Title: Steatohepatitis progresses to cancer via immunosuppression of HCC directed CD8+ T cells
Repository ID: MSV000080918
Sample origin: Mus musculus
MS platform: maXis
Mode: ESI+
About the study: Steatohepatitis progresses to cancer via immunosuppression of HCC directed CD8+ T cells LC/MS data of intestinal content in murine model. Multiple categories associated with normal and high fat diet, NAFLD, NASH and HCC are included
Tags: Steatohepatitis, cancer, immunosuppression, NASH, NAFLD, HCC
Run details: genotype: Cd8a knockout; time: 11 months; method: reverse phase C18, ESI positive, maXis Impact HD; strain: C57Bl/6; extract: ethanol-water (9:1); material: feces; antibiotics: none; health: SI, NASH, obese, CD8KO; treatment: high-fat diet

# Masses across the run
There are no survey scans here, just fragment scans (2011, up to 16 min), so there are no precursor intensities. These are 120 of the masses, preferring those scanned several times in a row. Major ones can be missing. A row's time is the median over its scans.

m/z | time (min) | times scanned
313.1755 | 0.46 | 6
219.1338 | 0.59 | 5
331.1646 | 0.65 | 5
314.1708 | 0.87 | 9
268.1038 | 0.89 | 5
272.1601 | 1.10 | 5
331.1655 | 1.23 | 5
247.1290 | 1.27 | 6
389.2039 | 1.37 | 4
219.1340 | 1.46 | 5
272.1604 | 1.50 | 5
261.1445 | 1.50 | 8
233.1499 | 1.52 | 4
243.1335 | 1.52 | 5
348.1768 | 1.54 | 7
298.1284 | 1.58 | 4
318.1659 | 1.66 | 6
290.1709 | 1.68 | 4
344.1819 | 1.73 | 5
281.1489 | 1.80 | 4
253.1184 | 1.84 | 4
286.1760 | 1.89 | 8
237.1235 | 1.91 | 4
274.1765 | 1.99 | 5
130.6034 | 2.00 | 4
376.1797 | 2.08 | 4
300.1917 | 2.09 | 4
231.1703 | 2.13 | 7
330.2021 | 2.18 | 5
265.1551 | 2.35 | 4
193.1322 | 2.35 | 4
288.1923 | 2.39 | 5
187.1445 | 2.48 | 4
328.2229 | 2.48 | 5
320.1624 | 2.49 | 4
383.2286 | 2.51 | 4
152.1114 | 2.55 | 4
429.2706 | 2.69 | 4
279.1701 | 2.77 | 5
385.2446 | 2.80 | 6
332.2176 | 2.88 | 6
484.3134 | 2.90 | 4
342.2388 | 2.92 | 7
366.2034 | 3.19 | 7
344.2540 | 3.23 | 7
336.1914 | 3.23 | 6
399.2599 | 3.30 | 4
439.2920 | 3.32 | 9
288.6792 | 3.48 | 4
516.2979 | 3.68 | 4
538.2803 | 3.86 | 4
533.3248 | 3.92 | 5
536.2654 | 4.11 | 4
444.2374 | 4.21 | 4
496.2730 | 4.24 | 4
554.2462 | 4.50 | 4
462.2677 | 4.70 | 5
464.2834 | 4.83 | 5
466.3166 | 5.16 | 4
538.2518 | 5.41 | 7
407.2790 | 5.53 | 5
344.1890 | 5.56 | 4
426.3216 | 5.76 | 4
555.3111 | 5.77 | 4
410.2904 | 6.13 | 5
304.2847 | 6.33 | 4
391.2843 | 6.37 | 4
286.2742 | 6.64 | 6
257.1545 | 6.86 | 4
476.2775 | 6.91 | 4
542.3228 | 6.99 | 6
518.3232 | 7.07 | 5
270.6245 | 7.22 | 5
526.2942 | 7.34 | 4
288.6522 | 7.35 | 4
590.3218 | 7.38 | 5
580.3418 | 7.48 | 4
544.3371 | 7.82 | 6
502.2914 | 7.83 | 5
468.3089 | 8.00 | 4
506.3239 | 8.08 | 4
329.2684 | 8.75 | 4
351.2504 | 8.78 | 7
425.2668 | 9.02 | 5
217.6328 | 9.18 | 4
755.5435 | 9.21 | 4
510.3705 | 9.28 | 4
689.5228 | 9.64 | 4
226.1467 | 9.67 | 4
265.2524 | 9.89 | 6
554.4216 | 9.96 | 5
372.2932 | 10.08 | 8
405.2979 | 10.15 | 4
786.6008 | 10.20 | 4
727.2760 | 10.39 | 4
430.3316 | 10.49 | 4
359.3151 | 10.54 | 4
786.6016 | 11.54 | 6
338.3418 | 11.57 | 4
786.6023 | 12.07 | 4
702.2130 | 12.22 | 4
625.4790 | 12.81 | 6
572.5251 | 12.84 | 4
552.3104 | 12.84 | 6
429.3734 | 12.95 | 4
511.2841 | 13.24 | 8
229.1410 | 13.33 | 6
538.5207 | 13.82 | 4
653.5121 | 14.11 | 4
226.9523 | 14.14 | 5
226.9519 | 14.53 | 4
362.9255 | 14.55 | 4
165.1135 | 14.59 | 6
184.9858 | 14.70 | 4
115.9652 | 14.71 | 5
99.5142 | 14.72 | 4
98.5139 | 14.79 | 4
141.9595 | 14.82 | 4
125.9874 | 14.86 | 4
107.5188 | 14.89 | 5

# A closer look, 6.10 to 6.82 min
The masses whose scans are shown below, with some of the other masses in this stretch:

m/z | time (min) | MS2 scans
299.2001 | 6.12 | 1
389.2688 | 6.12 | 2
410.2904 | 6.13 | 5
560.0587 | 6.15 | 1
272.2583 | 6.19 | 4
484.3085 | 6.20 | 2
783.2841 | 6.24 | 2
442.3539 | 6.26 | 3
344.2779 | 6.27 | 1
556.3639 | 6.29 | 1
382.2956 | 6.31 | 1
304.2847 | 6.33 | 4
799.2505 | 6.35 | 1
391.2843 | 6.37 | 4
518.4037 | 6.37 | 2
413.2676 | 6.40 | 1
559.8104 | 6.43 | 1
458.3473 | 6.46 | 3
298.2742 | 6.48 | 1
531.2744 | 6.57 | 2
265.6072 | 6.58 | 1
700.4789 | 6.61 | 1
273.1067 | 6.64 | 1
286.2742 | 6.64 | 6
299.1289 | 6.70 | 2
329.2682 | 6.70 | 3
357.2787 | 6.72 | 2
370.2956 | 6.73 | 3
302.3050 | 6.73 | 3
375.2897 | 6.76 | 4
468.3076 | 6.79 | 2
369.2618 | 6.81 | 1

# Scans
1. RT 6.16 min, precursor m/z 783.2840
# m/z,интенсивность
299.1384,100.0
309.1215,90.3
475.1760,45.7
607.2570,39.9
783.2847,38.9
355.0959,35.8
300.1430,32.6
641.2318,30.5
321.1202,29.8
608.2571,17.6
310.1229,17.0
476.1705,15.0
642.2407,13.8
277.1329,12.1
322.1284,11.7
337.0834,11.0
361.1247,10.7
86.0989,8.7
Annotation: C39H44N4NaO12+; most likely C39H44N4O12 as [M+Na]+. No structure assigned. Estimated probability 0.74.
Chance of each structure for C39H44N4O12 [M+Na]+:
  0.15 Bilirubin glucuronide, C=CC1=C(C)C(=Cc2[nH]c(Cc3[nH]c(C=C4NC(=O)C(C)=C4C=C)c(C)c3CCC(=O)O)c(CCC(=O)OC3OC(C(=O)O)C(O)C(O)C3O)c2C)NC1=O
  0.14 mono(glucosyluronic acid)bilirubin, C=CC1=C(C)C(=Cc2[nH]c(Cc3[nH]c(C=C4NC(=O)C(C)=C4C=C)c(C)c3CCC(=O)OC3OC(C(=O)O)C(O)C(O)C3O)c(CCC(=O)O)c2C)NC1=O
  0.07 C=CC1=C(C)C(=Cc2[nH]c(Cc3[nH]c(C=C4NC(=O)C(C)=C4C=C)c(C)c3CCC(=O)O)c(CCC(=O)OC3C(O)OC(C(=O)O)C(O)C3O)c2C)NC1=O
  0.64 not listed
Assigned peaks:
  783.2847 C39H44N4NaO12+ (precursor)
  299.1384 C15H20N2NaO3+
  277.1329 C16H18N2NaO+

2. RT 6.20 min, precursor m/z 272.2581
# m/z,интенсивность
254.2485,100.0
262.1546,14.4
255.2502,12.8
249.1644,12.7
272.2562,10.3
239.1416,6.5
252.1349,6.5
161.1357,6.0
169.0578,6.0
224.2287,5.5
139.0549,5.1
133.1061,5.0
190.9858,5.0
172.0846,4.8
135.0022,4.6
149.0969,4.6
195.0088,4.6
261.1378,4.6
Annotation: Ion formula C16H34NO2+; adduct and structure open. Estimated probability 0.99.
Assigned peaks:
  272.2562 C16H34NO2+ (precursor)
  254.2485 C16H32NO+ (loss of H2O)

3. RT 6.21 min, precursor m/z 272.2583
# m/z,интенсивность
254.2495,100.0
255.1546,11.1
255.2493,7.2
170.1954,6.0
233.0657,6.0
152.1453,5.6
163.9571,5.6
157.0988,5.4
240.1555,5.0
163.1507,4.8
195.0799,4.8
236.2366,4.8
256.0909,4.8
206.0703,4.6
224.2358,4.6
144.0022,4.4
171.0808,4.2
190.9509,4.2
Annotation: Ion formula C16H34NO2+; adduct and structure open. Estimated probability 0.99.
Assigned peaks:
  254.2495 C16H32NO+ (loss of H2O)

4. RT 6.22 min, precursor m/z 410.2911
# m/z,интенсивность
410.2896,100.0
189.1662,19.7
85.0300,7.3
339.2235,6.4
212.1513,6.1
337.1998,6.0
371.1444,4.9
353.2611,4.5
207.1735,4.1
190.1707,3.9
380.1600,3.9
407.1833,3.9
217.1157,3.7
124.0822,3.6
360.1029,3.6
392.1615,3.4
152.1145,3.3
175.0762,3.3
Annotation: Ion formula probably C23H40NO5+. This scan alone may not settle the call.

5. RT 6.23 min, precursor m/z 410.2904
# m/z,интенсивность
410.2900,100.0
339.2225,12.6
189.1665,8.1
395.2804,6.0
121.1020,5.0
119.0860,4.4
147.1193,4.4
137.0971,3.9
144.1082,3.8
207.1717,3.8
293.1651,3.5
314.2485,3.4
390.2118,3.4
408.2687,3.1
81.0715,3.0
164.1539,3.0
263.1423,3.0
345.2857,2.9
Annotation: Ion formula probably C23H40NO5+. This scan alone may not settle the call.

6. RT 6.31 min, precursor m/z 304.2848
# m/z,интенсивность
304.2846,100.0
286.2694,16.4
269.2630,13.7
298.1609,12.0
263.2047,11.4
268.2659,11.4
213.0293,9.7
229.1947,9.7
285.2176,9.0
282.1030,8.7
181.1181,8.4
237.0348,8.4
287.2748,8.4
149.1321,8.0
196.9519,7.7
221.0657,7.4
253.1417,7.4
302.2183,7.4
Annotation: Ion formula C17H38NO3+; adduct and structure open. This scan alone may not settle the call.

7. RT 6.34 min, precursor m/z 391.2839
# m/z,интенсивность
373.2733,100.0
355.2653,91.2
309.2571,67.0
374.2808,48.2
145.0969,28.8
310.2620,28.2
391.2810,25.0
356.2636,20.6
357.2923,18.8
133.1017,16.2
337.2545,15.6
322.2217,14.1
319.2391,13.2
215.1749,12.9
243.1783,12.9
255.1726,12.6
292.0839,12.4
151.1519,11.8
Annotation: Ion formula C24H39O4+; adduct and structure open. Estimated probability 1.00.
Assigned peaks:
  373.2733 C24H37O3+ (loss of H2O)
  355.2653 C24H35O2+ (loss of 2 H2O)
  337.2545 C24H33O+ (loss of 3 H2O)
  309.2571 C23H33+
  133.1017 C10H13+

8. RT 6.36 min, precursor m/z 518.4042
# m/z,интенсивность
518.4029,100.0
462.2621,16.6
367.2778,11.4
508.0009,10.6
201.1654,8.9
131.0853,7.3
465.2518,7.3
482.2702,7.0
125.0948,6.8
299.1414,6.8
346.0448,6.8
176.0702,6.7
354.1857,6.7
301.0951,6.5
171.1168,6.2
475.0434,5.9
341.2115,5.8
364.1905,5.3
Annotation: Low-mass fragments fit 171.1168 C13H15+, 131.0853 C10H11+. No formula scored well. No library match.

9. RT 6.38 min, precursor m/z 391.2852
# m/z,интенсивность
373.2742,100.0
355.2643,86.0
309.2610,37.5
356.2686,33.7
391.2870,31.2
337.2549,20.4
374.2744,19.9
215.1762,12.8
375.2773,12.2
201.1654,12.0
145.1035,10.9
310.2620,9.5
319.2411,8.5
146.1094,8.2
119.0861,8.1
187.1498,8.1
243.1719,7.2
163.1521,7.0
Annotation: Tentatively 12-Ketolithocholic acid, CC(CCC(=O)O)C1CCC2C3CCC4CC(O)CCC4(C)C3CC(=O)C12C (C24H38O4, [M+H]+). Estimated probability 0.52.
Chance of each structure for C24H38O4 [M+H]+:
  0.52 12-Ketolithocholic acid, CC(CCC(=O)O)C1CCC2C3CCC4CC(O)CCC4(C)C3CC(=O)C12C
  0.07 CC(CCC(=O)O)C1CCC2C3CCC4CCCCC4(C)C3C(=O)C(O)C12C
  0.04 3beta-Hydroxy-11-oxo-5beta-cholan-24-oic Acid, CC(CCC(=O)O)C1CCC2C3CCC4CC(O)CCC4(C)C3C(=O)CC12C
  0.04 3a,7k-chenodeoxy-cholic-acid, CC(CCC(=O)O)C1CCC2C3C(=O)CC4CC(O)CCC4(C)C3CCC12C
  0.04 7beta-Hydroxy-12-oxo-5beta-cholan-24-oic Acid, CC(CCC(=O)O)C1CCC2C3C(O)CC4CCCCC4(C)C3CC(=O)C12C
  0.29 not listed
Assigned peaks:
  391.2870 C24H39O4+ (precursor)
  373.2742 C24H37O3+ (loss of H2O)
  355.2643 C24H35O2+ (loss of 2 H2O)
  337.2549 C24H33O+ (loss of 3 H2O)
  201.1654 C15H21+
  187.1498 C14H19+
  119.0861 C9H11+

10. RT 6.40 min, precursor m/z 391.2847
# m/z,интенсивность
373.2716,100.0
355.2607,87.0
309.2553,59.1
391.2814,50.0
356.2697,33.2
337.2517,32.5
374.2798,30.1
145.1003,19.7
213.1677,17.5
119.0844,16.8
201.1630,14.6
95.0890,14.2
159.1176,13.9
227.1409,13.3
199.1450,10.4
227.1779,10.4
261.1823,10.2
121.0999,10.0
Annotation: Low-mass fragments fit 159.1176 C12H15+. No formula scored well. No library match.

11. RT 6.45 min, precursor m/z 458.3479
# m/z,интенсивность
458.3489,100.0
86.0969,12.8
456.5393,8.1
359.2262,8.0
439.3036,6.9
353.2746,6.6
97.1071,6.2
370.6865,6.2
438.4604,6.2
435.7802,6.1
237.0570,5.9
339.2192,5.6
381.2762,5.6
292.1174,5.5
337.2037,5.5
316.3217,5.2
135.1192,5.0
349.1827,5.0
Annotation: Ion formula probably C25H48NO6+. This scan alone may not settle the call.

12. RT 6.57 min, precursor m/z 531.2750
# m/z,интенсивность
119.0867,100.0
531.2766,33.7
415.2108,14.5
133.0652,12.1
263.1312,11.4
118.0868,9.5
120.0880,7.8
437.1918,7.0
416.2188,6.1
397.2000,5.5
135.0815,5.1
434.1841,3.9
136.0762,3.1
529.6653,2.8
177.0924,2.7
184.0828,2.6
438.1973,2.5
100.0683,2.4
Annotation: Low-mass fragments fit 135.0815 C9H11O+, 119.0867 C9H11+, 118.0868 C5H12NO2+. No formula scored well. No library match.

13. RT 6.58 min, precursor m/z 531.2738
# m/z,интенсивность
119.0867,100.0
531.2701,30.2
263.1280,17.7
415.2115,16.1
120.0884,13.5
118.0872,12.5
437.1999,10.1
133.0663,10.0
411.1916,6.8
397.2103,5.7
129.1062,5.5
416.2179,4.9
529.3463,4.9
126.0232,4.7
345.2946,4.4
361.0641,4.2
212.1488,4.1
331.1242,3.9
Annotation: Low-mass fragments fit 119.0867 C9H11+, 118.0872 C5H12NO2+. No formula scored well. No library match.

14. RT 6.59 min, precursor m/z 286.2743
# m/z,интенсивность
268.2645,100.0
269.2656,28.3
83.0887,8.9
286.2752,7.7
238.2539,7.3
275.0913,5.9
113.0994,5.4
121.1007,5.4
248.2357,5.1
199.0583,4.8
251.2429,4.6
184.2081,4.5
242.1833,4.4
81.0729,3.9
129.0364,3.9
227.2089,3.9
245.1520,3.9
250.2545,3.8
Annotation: C17H36NO2+; most likely C17H35NO2 as [M+H]+. No structure assigned. This scan alone may not settle the call. Estimated probability 0.91.
Assigned peaks:
  286.2752 C17H36NO2+ (precursor)
  268.2645 C17H34NO+ (loss of H2O)
  238.2539 C16H32N+ (loss of CH4O2)
  121.1007 C9H13+

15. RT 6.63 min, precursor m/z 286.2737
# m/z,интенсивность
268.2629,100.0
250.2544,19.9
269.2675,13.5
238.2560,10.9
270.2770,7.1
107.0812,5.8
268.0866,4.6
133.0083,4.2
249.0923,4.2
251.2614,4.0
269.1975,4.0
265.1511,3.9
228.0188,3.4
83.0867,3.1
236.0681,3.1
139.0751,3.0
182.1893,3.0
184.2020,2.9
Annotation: Ion formula C17H36NO2+; adduct and structure open. This scan alone may not settle the call.

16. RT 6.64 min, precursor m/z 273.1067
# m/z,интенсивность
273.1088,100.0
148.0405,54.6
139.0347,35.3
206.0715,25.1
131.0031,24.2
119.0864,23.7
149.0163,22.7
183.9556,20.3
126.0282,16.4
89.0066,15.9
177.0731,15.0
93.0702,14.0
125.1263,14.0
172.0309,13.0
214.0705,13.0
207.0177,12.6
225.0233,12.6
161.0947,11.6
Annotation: Low-mass fragments fit 119.0864 C9H11+, 93.0702 C7H9+. No formula scored well. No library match.

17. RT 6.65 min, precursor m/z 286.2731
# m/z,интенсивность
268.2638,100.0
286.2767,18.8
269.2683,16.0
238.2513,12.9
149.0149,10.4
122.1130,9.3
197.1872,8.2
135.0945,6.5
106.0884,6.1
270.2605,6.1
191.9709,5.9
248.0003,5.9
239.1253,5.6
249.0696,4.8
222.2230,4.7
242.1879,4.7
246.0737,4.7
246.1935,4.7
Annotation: A weak lead: SPB 17:1;O2, C17H35NO2, [M+H]+. Estimated probability 0.56.
Assigned peaks:
  286.2767 C17H36NO2+ (precursor)
  268.2638 C17H34NO+ (loss of H2O)
  222.2230 C15H28N+

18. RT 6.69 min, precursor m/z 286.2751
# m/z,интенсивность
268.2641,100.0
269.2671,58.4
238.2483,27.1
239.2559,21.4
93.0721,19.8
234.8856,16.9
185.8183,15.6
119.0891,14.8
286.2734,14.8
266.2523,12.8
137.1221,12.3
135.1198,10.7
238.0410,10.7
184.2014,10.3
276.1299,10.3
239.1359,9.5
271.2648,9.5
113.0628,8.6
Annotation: Ion formula C17H36NO2+; adduct and structure open. Some main peaks are unassigned, so the spectrum may be mixed.

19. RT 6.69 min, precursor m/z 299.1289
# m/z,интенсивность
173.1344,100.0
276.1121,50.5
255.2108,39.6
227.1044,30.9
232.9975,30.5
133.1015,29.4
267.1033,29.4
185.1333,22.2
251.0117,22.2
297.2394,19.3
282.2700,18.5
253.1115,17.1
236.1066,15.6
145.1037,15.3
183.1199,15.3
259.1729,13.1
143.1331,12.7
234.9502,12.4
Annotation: Neutral losses: CH4O to 267.1033. Low-mass fragments fit 133.1015 C10H13+. No formula scored well. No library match.

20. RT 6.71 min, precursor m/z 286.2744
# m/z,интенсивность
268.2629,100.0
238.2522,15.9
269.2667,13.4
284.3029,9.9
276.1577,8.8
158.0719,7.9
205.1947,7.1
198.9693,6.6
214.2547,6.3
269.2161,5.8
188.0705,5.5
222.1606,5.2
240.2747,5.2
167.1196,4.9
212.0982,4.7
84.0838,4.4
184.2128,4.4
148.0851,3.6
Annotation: Ion formula C17H36NO2+; adduct and structure open. This scan alone may not settle the call.

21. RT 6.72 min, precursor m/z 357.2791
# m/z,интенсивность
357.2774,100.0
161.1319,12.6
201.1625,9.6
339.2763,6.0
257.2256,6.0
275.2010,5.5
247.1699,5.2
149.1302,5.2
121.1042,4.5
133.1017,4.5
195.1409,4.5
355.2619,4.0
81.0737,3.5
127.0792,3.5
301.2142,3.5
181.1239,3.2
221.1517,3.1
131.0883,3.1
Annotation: Low-mass fragments fit 133.1017 C10H13+. No formula scored well. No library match.

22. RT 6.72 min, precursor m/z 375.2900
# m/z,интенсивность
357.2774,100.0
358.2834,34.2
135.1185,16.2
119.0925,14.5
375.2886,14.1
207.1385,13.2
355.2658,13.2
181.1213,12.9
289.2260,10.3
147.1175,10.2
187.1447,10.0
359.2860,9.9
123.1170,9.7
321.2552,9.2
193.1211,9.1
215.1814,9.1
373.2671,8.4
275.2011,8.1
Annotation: Ion formula C24H39O3+; adduct and structure open.

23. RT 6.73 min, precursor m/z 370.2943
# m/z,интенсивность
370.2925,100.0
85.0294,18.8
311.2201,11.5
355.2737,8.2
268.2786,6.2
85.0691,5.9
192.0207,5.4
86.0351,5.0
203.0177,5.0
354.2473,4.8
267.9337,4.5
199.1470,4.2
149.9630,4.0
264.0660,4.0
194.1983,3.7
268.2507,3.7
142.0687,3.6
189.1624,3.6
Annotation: Low-mass fragments fit 85.0294 C4H5O2+. No formula scored well. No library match.

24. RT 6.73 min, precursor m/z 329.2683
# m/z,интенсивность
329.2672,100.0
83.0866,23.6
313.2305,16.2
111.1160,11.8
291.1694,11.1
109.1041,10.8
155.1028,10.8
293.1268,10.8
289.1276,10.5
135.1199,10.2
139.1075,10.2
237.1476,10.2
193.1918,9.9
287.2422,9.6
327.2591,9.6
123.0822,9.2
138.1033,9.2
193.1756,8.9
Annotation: Low-mass fragments fit 83.0866 C6H11+. No formula scored well. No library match.

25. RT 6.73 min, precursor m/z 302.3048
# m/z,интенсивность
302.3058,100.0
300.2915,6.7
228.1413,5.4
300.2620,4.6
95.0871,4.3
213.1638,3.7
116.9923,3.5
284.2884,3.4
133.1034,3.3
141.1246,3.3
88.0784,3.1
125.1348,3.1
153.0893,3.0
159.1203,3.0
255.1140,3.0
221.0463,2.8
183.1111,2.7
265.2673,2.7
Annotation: Ion formula probably C18H40NO2+.

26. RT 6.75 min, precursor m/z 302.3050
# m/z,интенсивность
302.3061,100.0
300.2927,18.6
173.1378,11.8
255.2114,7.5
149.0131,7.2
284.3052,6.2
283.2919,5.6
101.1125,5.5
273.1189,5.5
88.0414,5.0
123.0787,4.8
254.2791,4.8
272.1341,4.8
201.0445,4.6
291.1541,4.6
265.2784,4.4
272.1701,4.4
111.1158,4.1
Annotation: Ion formula probably C18H40NO2+.

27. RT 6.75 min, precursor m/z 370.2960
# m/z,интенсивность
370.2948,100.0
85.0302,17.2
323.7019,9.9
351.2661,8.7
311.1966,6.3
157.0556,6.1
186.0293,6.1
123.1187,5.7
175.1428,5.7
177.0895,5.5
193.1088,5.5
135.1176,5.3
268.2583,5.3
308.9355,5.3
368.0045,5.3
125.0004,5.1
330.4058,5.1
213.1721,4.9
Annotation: Ion formula C21H40NO4+; adduct and structure open. This scan alone may not settle the call.

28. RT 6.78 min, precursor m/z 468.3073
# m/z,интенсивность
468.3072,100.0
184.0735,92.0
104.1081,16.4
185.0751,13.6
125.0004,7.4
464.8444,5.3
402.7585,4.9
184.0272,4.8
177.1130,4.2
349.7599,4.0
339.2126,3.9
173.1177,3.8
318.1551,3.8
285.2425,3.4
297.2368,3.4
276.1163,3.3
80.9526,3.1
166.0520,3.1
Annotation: lysophosphatidylcholine; LPC 14:0; C22H46NO7P; [M+H]+.
Assigned peaks:
  468.3072 C22H47NO7P+ (precursor)
  184.0735 C5H15NO4P+
  177.1130 C8H17O4+
  173.1177 C9H17O3+
  125.0004 C2H6O4P+
  104.1081 C5H14NO+

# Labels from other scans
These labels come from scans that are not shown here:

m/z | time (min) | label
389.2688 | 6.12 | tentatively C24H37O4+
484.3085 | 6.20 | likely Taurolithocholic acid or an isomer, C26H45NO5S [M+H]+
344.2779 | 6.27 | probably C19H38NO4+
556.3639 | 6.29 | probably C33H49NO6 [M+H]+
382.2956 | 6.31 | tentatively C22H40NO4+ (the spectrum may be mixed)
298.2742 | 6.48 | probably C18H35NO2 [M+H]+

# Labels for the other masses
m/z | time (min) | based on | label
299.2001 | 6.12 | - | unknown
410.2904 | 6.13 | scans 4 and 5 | tentatively C23H40NO5+
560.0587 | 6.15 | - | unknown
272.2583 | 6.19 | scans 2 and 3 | C16H34NO2+
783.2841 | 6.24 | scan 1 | probably C39H44N4O12 [M+Na]+
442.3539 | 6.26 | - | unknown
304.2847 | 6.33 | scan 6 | probably C17H38NO3+
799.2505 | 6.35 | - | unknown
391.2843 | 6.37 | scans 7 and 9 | tentatively 12-Ketolithocholic acid, C24H38O4 [M+H]+
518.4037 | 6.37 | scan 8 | unknown
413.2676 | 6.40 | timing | probably [M+Na]+ of the molecule that gives 391.2843 (tentatively 12-Ketolithocholic acid)
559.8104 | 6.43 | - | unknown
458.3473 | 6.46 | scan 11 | tentatively C25H48NO6+
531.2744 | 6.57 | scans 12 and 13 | unknown
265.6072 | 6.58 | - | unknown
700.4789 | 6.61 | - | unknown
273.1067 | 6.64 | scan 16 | unknown
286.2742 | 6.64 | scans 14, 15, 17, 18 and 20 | tentatively SPB 17:1;O2, C17H35NO2 [M+H]+
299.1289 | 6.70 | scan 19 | unknown
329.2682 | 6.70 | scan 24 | unknown
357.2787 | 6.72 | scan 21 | unknown
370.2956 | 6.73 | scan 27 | probably C21H40NO4+
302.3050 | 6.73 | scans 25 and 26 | tentatively C18H40NO2+
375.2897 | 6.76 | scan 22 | probably C24H39O3+
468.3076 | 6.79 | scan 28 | LPC 14:0, C22H46NO7P [M+H]+
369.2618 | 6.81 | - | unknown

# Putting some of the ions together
- At 6.37 min, 2 masses probably come from one molecule, tentatively 12-Ketolithocholic acid (C24H38O4): 391.2843 [M+H]+ and 413.2676 [M+Na]+.